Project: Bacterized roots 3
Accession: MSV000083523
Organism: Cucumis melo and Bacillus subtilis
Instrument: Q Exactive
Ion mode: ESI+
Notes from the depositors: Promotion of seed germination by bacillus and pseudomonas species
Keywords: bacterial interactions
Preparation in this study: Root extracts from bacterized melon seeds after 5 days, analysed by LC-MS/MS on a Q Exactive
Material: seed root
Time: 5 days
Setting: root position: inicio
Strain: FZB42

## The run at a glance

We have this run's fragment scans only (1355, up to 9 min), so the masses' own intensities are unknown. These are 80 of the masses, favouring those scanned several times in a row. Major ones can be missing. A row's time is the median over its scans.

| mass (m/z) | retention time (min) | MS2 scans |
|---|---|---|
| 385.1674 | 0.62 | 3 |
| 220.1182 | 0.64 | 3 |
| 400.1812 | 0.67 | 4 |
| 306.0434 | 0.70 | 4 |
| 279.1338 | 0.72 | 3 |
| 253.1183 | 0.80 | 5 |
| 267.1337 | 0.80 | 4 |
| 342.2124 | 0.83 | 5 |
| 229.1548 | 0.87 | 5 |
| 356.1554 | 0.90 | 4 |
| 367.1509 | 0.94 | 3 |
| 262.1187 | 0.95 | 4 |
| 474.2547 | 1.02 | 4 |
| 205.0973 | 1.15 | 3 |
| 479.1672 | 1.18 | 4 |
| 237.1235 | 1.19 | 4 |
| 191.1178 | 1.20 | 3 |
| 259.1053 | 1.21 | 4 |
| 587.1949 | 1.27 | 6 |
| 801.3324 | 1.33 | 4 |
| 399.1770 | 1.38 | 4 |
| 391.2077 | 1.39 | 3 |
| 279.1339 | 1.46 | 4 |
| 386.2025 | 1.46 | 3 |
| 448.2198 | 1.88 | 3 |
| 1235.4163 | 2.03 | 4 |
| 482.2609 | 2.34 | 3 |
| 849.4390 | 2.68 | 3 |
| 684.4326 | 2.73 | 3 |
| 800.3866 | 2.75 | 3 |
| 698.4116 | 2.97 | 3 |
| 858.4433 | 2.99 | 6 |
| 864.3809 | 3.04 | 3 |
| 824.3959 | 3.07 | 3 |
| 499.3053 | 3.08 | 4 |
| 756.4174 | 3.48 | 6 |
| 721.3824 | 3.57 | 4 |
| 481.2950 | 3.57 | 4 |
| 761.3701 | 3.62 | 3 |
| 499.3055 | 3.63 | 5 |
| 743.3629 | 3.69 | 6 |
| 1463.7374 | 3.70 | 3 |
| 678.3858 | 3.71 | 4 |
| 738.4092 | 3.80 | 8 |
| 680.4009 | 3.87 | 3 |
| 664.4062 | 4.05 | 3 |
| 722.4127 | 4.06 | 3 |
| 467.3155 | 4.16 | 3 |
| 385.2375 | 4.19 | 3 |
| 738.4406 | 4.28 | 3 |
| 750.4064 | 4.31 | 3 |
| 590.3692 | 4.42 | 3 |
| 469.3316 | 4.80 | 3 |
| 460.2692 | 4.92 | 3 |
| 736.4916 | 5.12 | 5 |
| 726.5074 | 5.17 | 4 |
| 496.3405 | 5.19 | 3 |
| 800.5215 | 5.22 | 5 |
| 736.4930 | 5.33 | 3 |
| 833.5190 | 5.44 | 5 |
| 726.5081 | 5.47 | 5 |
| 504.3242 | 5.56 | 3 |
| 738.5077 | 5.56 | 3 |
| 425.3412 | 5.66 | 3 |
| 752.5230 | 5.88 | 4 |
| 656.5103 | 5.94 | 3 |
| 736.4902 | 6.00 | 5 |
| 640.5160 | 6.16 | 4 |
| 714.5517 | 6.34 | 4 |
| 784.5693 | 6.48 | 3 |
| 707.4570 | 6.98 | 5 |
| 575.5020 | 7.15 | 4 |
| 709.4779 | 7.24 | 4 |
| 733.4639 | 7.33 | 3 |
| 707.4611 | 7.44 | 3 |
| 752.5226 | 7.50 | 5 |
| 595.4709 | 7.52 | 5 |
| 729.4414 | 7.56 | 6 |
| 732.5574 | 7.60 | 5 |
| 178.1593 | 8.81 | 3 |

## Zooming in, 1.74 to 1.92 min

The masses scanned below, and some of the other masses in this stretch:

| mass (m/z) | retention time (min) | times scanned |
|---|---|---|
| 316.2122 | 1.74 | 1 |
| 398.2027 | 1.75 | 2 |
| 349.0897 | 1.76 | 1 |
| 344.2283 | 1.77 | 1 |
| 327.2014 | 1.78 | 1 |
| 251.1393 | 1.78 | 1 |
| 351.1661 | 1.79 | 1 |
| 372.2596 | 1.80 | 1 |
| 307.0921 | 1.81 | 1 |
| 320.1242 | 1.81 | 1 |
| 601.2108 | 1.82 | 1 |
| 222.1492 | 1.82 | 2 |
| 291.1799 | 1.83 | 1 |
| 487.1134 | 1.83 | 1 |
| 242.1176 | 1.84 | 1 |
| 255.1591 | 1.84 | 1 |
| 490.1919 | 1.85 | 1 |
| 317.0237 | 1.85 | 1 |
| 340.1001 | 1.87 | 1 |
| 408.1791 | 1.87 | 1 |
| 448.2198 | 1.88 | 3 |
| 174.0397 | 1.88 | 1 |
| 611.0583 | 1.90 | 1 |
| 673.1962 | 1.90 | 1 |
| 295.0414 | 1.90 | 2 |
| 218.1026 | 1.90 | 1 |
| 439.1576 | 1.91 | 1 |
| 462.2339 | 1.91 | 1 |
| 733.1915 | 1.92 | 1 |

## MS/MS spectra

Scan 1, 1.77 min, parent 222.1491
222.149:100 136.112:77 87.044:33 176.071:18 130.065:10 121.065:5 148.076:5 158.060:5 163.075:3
The ion is C13H20NO2+. Estimated probability 0.99.
Peaks: m/z 87.044 C4H7O2+; m/z 121.065 C8H9O+; m/z 136.112 C9H14N+ (C4H6O2 lost); m/z 148.076 C9H10NO+ (C4H10O lost); m/z 222.149 precursor

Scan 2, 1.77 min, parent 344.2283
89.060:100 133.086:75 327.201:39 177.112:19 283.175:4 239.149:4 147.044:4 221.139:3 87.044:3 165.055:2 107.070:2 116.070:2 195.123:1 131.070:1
C14H30O8, seen as [M+NH4]+; assigned to heptaethylene glycol, OCCOCCOCCOCCOCCOCCOCCO. Estimated probability 0.96. Class: Organooxygen compounds.
Possible structures for C14H30O8 [M+NH4]+ (probability): heptaethylene glycol, OCCOCCOCCOCCOCCOCCOCCO (96%); something else (4%)
Peaks: m/z 89.060 C4H9O2+ (*CCOCCO); m/z 133.086 C6H13O3+ (*CCOCCOCCO); m/z 177.112 C8H17O4+ (*CCOCCOCCOCCO); m/z 327.201 C14H31O8+ (NH3 lost)

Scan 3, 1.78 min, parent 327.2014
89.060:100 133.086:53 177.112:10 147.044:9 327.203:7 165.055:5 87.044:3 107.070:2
Comes out with scan 2, and the two masses fit one molecule, C14H30O8, as [M+NH4]+ there and [M+H]+ here. So this ion is probably C14H31O8+.
Peaks: m/z 89.060 C4H9O2+; m/z 133.086 C6H13O3+; m/z 147.044 C9H7O2+; m/z 165.055 C9H9O3+; m/z 177.112 C8H17O4+; m/z 327.203 precursor

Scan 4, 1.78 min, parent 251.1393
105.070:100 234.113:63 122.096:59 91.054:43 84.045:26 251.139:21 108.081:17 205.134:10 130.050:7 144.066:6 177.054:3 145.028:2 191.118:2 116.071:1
Ion C13H19N2O3+, likely [M+H]+ of C13H18N2O3; structure open. Estimated probability 0.97.
Possible structures for C13H18N2O3 [M+H]+ (probability): 2-amino-5-oxo-5-(2-phenylethylamino)pentanoic acid, NC(CCC(=O)NCCc1ccccc1)C(=O)O (in silico) (23%); something else (77%)
Peaks: m/z 84.045 C4H6NO+; m/z 91.054 C7H7+; m/z 105.070 C8H9+; m/z 108.081 C7H10N+; m/z 122.096 C8H12N+; m/z 130.050 C5H8NO3+; m/z 144.066 C6H10NO3+; m/z 205.134 C12H17N2O+ (CH2O2 lost); m/z 234.113 C13H16NO3+ (NH3 lost); m/z 251.139 precursor

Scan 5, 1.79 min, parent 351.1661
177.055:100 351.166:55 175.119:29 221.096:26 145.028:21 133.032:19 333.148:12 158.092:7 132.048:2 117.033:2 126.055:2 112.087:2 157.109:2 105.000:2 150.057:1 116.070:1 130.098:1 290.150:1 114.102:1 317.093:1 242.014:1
Ion C16H23N4O5+, likely [M+H]+ of C16H22N4O5; structure open. Estimated probability 0.95. Class: Carboxylic acids and derivatives.
Possible structures for C16H22N4O5 [M+H]+ (probability): COc1cc(C=CC(=O)NC(CCCNC(=N)N)C(=O)O)ccc1O (in silico) (20%); COc1ccc(C=CC(=O)NC(CCCN=C(N)N)C(=O)O)cc1O (6%); something else (74%)
Peaks: m/z 145.028 C9H5O2+; m/z 158.092 C6H12N3O2+; m/z 175.119 C6H15N4O2+; m/z 177.055 C10H9O3+; m/z 221.096 C14H11N3+•; m/z 351.166 precursor

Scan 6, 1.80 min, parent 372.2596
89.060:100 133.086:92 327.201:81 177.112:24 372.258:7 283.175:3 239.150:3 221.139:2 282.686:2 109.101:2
Ion C16H38NO8+, likely [M+NH4]+ of C16H34O8; structure open. Estimated probability 0.95. Class: Organooxygen compounds.
Possible structures for C16H34O8 [M+NH4]+ (probability): CCOCCOCCOCCOCCOCCOCCOCCO (20%); something else (80%)
Peaks: m/z 89.060 C4H9O2+; m/z 133.086 C6H13O3+; m/z 177.112 C8H17O4+; m/z 327.201 C14H31O8+ (C2H7N lost); m/z 372.258 precursor

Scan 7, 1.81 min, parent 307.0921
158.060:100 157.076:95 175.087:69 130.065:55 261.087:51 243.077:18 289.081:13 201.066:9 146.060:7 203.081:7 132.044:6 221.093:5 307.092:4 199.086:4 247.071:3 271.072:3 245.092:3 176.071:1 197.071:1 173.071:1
Ion C14H15N2O6+, likely [M+H]+ of C14H14N2O6; structure open. Estimated probability 0.98.
Peaks: m/z 130.065 C9H8N+; m/z 132.044 C8H6NO+; m/z 146.060 C9H8NO+; m/z 157.076 C10H9N2+; m/z 158.060 C10H8NO+; m/z 175.087 C10H11N2O+; m/z 201.066 C11H9N2O2+; m/z 203.081 C11H11N2O2+; m/z 243.077 C13H11N2O3+ (CH2O2 + H2O lost); m/z 261.087 C13H13N2O4+ (CH2O2 lost); m/z 289.081 C14H13N2O5+ (H2O lost); m/z 307.092 precursor

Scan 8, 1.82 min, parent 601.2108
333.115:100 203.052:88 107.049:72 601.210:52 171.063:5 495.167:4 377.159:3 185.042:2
Ion C25H38NaO15+, likely [M+Na]+ of C25H38O15; structure open. Estimated probability 0.99. Class: Organooxygen compounds.
Possible structures for C25H38O15 [M+Na]+ (probability): CCC(C)(OC1OC(CO)C(O)C(O)C1O)C(O)C(=O)OCc1ccc(OC2OC(CO)C(O)C(O)C2O)cc1 (in silico) (11%); CCC(C)(O)C(OC1OC(CO)C(O)C(O)C1O)C(=O)OCc1ccc(OC2OC(CO)C(O)C(O)C2O)cc1 (in silico) (3%); something else (86%)
Peaks: m/z 107.049 C7H7O+; m/z 171.063 C6H12NaO4+; m/z 203.052 C6H12NaO6+; m/z 333.115 C12H22NaO9+; m/z 601.210 precursor

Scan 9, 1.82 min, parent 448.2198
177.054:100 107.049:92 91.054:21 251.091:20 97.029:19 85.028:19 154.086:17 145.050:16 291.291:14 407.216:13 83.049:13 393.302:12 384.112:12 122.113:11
Fragments with one fitting formula: 107.049 C7H7O+, 97.029 C5H5O2+, 91.054 C7H7+, 85.028 C4H5O2+, 83.049 C5H7O+. Formula: undetermined. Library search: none.

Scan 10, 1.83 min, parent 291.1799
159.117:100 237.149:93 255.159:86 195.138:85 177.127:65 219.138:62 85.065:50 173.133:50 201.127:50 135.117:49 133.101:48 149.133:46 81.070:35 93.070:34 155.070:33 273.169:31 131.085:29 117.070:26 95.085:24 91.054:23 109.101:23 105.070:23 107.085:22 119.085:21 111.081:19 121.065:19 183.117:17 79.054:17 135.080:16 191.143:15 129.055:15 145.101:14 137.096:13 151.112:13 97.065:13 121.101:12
Ion C14H27O6+, likely [M+H]+ of C14H26O6; structure open. Estimated probability 0.96.
Peaks: m/z 79.054 C6H7+; m/z 81.070 C6H9+; m/z 85.065 C5H9O+; m/z 91.054 C7H7+; m/z 93.070 C7H9+; m/z 95.085 C7H11+; m/z 97.065 C6H9O+; m/z 105.070 C8H9+; m/z 107.085 C8H11+; m/z 109.101 C8H13+; m/z 111.081 C7H11O+; m/z 117.070 C9H9+; m/z 119.085 C9H11+; m/z 121.065 C8H9O+; m/z 121.101 C9H13+; m/z 129.055 C6H9O3+; m/z 131.085 C10H11+; m/z 133.101 C10H13+; m/z 135.080 C9H11O+; m/z 135.117 C10H15+; m/z 137.096 C9H13O+; m/z 145.101 C11H13+; m/z 149.133 C11H17+; m/z 151.112 C10H15O+; m/z 155.070 C8H11O3+; m/z 159.117 C12H15+; m/z 173.133 C13H17+; m/z 177.127 C12H17O+; m/z 191.143 C13H19O+; m/z 195.138 C12H19O2+; m/z 201.127 C14H17O+; m/z 219.138 C14H19O2+; m/z 237.149 C14H21O3+ (3 H2O lost); m/z 255.159 C14H23O4+ (2 H2O lost); m/z 273.169 C14H25O5+ (H2O lost)

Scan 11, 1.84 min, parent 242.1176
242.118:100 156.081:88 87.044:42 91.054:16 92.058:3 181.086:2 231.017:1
Ion C15H16NO2+, likely [M]+ of C15H16NO2; structure open. Estimated probability 0.88. Class: Pyridines and derivatives.
Possible structures for C15H16NO2 [M]+ (probability): O=C(O)CCC[n+]1ccc(-c2ccccc2)cc1 (in silico) (22%); something else (78%)
Peaks: m/z 87.044 C4H7O2+; m/z 91.054 C7H7+; m/z 156.081 C11H10N+ (C4H6O2 lost); m/z 242.118 precursor

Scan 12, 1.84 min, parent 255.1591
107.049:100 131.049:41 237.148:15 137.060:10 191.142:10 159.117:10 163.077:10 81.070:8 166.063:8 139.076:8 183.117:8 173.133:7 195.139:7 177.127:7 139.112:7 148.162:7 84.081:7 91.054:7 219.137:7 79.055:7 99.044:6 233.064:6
Best ion formula, uncertain: C14H23O4+. Estimated probability 0.84.
Peaks: m/z 79.055 C6H7+; m/z 81.070 C6H9+; m/z 91.054 C7H7+; m/z 99.044 C5H7O2+; m/z 107.049 C7H7O+; m/z 131.049 C9H7O+; m/z 137.060 C8H9O2+; m/z 139.076 C8H11O2+; m/z 139.112 C9H15O+; m/z 159.117 C12H15+; m/z 173.133 C13H17+; m/z 177.127 C12H17O+ (C2H6O3 lost); m/z 183.117 C14H15+; m/z 191.142 C13H19O+ (CH2O2 + H2O lost); m/z 195.139 C12H19O2+ (C2H4O2 lost); m/z 219.137 C14H19O2+ (2 H2O lost); m/z 237.148 C14H21O3+ (H2O lost)

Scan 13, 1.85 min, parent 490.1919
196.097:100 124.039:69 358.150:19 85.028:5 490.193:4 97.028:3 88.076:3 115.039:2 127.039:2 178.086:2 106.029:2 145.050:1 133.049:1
The ion is C21H32NO12+. Estimated probability 0.99. Class: Pyridines and derivatives.
Peaks: m/z 85.028 C4H5O2+; m/z 124.039 C6H6NO2+; m/z 196.097 C10H14NO3+; m/z 358.150 C16H24NO8+; m/z 490.193 precursor

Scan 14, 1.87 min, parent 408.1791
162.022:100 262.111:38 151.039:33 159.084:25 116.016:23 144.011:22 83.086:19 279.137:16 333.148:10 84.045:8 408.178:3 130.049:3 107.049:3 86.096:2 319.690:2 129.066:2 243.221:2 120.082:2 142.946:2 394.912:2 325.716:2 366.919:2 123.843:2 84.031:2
Ion C16H30N3O7S+, likely [M+H]+ of C16H29N3O7S; structure open. Estimated probability 0.99.
Peaks: m/z 83.086 C6H11+; m/z 84.045 C4H6NO+; m/z 116.016 C4H6NOS+; m/z 144.011 C5H6NO2S+; m/z 151.039 C8H7O3+; m/z 159.084 C8H15OS+; m/z 162.022 C5H8NO3S+; m/z 262.111 C11H20NO4S+; m/z 279.137 C11H23N2O4S+; m/z 333.148 C14H25N2O5S+ (C2H5NO2 lost); m/z 408.178 precursor

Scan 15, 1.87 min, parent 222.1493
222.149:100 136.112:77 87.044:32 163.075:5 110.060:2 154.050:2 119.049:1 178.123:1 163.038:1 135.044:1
The ion is C13H20NO2+. Estimated probability 0.99.
Peaks: m/z 87.044 C4H7O2+; m/z 136.112 C9H14N+ (C4H6O2 lost); m/z 163.075 C10H11O2+ (C3H9N lost); m/z 222.149 precursor

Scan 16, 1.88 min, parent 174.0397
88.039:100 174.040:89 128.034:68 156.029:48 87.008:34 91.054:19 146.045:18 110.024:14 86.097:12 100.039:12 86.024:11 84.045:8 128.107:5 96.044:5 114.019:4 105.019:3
The ion is C6H8NO5+. Estimated probability 1.00.
Peaks: m/z 84.045 C4H6NO+ (C2H2O4 lost); m/z 86.024 C3H4NO2+ (C3H4O3 lost); m/z 87.008 C3H3O3+ (C3H5NO2 lost); m/z 88.039 C3H6NO2+ (C3H2O3 lost); m/z 96.044 C5H6NO+ (CH2O4 lost); m/z 100.039 C4H6NO2+ (C2H2O3 lost); m/z 110.024 C5H4NO2+ (CH2O2 + H2O lost); m/z 128.034 C5H6NO3+ (CH2O2 lost); m/z 146.045 C5H8NO4+ (CO lost); m/z 156.029 C6H6NO4+ (H2O lost); m/z 174.040 precursor

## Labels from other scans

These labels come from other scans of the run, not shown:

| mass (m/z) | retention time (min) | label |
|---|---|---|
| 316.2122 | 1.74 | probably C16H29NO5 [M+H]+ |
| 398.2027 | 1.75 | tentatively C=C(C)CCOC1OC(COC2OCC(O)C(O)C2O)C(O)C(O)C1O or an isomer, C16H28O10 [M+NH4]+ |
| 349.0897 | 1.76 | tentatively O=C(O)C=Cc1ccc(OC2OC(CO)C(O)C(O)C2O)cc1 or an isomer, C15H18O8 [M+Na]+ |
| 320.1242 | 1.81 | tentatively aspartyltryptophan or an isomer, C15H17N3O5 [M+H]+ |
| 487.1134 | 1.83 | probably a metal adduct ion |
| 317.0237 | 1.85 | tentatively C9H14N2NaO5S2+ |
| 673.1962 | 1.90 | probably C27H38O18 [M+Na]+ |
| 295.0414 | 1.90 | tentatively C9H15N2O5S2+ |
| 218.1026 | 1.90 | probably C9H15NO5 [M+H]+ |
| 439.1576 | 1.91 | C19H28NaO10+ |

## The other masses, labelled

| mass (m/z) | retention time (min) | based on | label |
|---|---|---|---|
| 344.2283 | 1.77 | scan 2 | heptaethylene glycol, C14H30O8 [M+NH4]+, usually a lab contaminant |
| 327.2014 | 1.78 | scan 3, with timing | probably [M+H]+ of the molecule that gives 344.2283 (heptaethylene glycol), usually a lab contaminant |
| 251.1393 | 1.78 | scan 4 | probably C13H18N2O3 [M+H]+ |
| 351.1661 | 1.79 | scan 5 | probably C16H22N4O5 [M+H]+ |
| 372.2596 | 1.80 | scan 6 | probably C16H34O8 [M+NH4]+ |
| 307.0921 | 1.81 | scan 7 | probably C14H14N2O6 [M+H]+ |
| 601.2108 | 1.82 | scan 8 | probably C25H38O15 [M+Na]+ |
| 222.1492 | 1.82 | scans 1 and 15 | C13H20NO2+ |
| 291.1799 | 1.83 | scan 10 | probably C14H26O6 [M+H]+ |
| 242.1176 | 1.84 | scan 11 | probably C15H16NO2 [M]+ |
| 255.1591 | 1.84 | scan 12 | tentatively C14H23O4+ |
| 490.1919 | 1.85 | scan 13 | C21H32NO12+ |
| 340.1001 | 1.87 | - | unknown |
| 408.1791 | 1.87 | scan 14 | probably C16H29N3O7S [M+H]+ |
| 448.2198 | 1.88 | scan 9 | unknown |
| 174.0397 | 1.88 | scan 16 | C6H8NO5+ |
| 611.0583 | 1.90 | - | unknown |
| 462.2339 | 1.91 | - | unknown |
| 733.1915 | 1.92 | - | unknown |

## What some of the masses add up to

- At 1.77 min, 2 masses probably come from one molecule, heptaethylene glycol (C14H30O8), usually a lab contaminant: 344.2283 [M+NH4]+ and 327.2014 [M+H]+.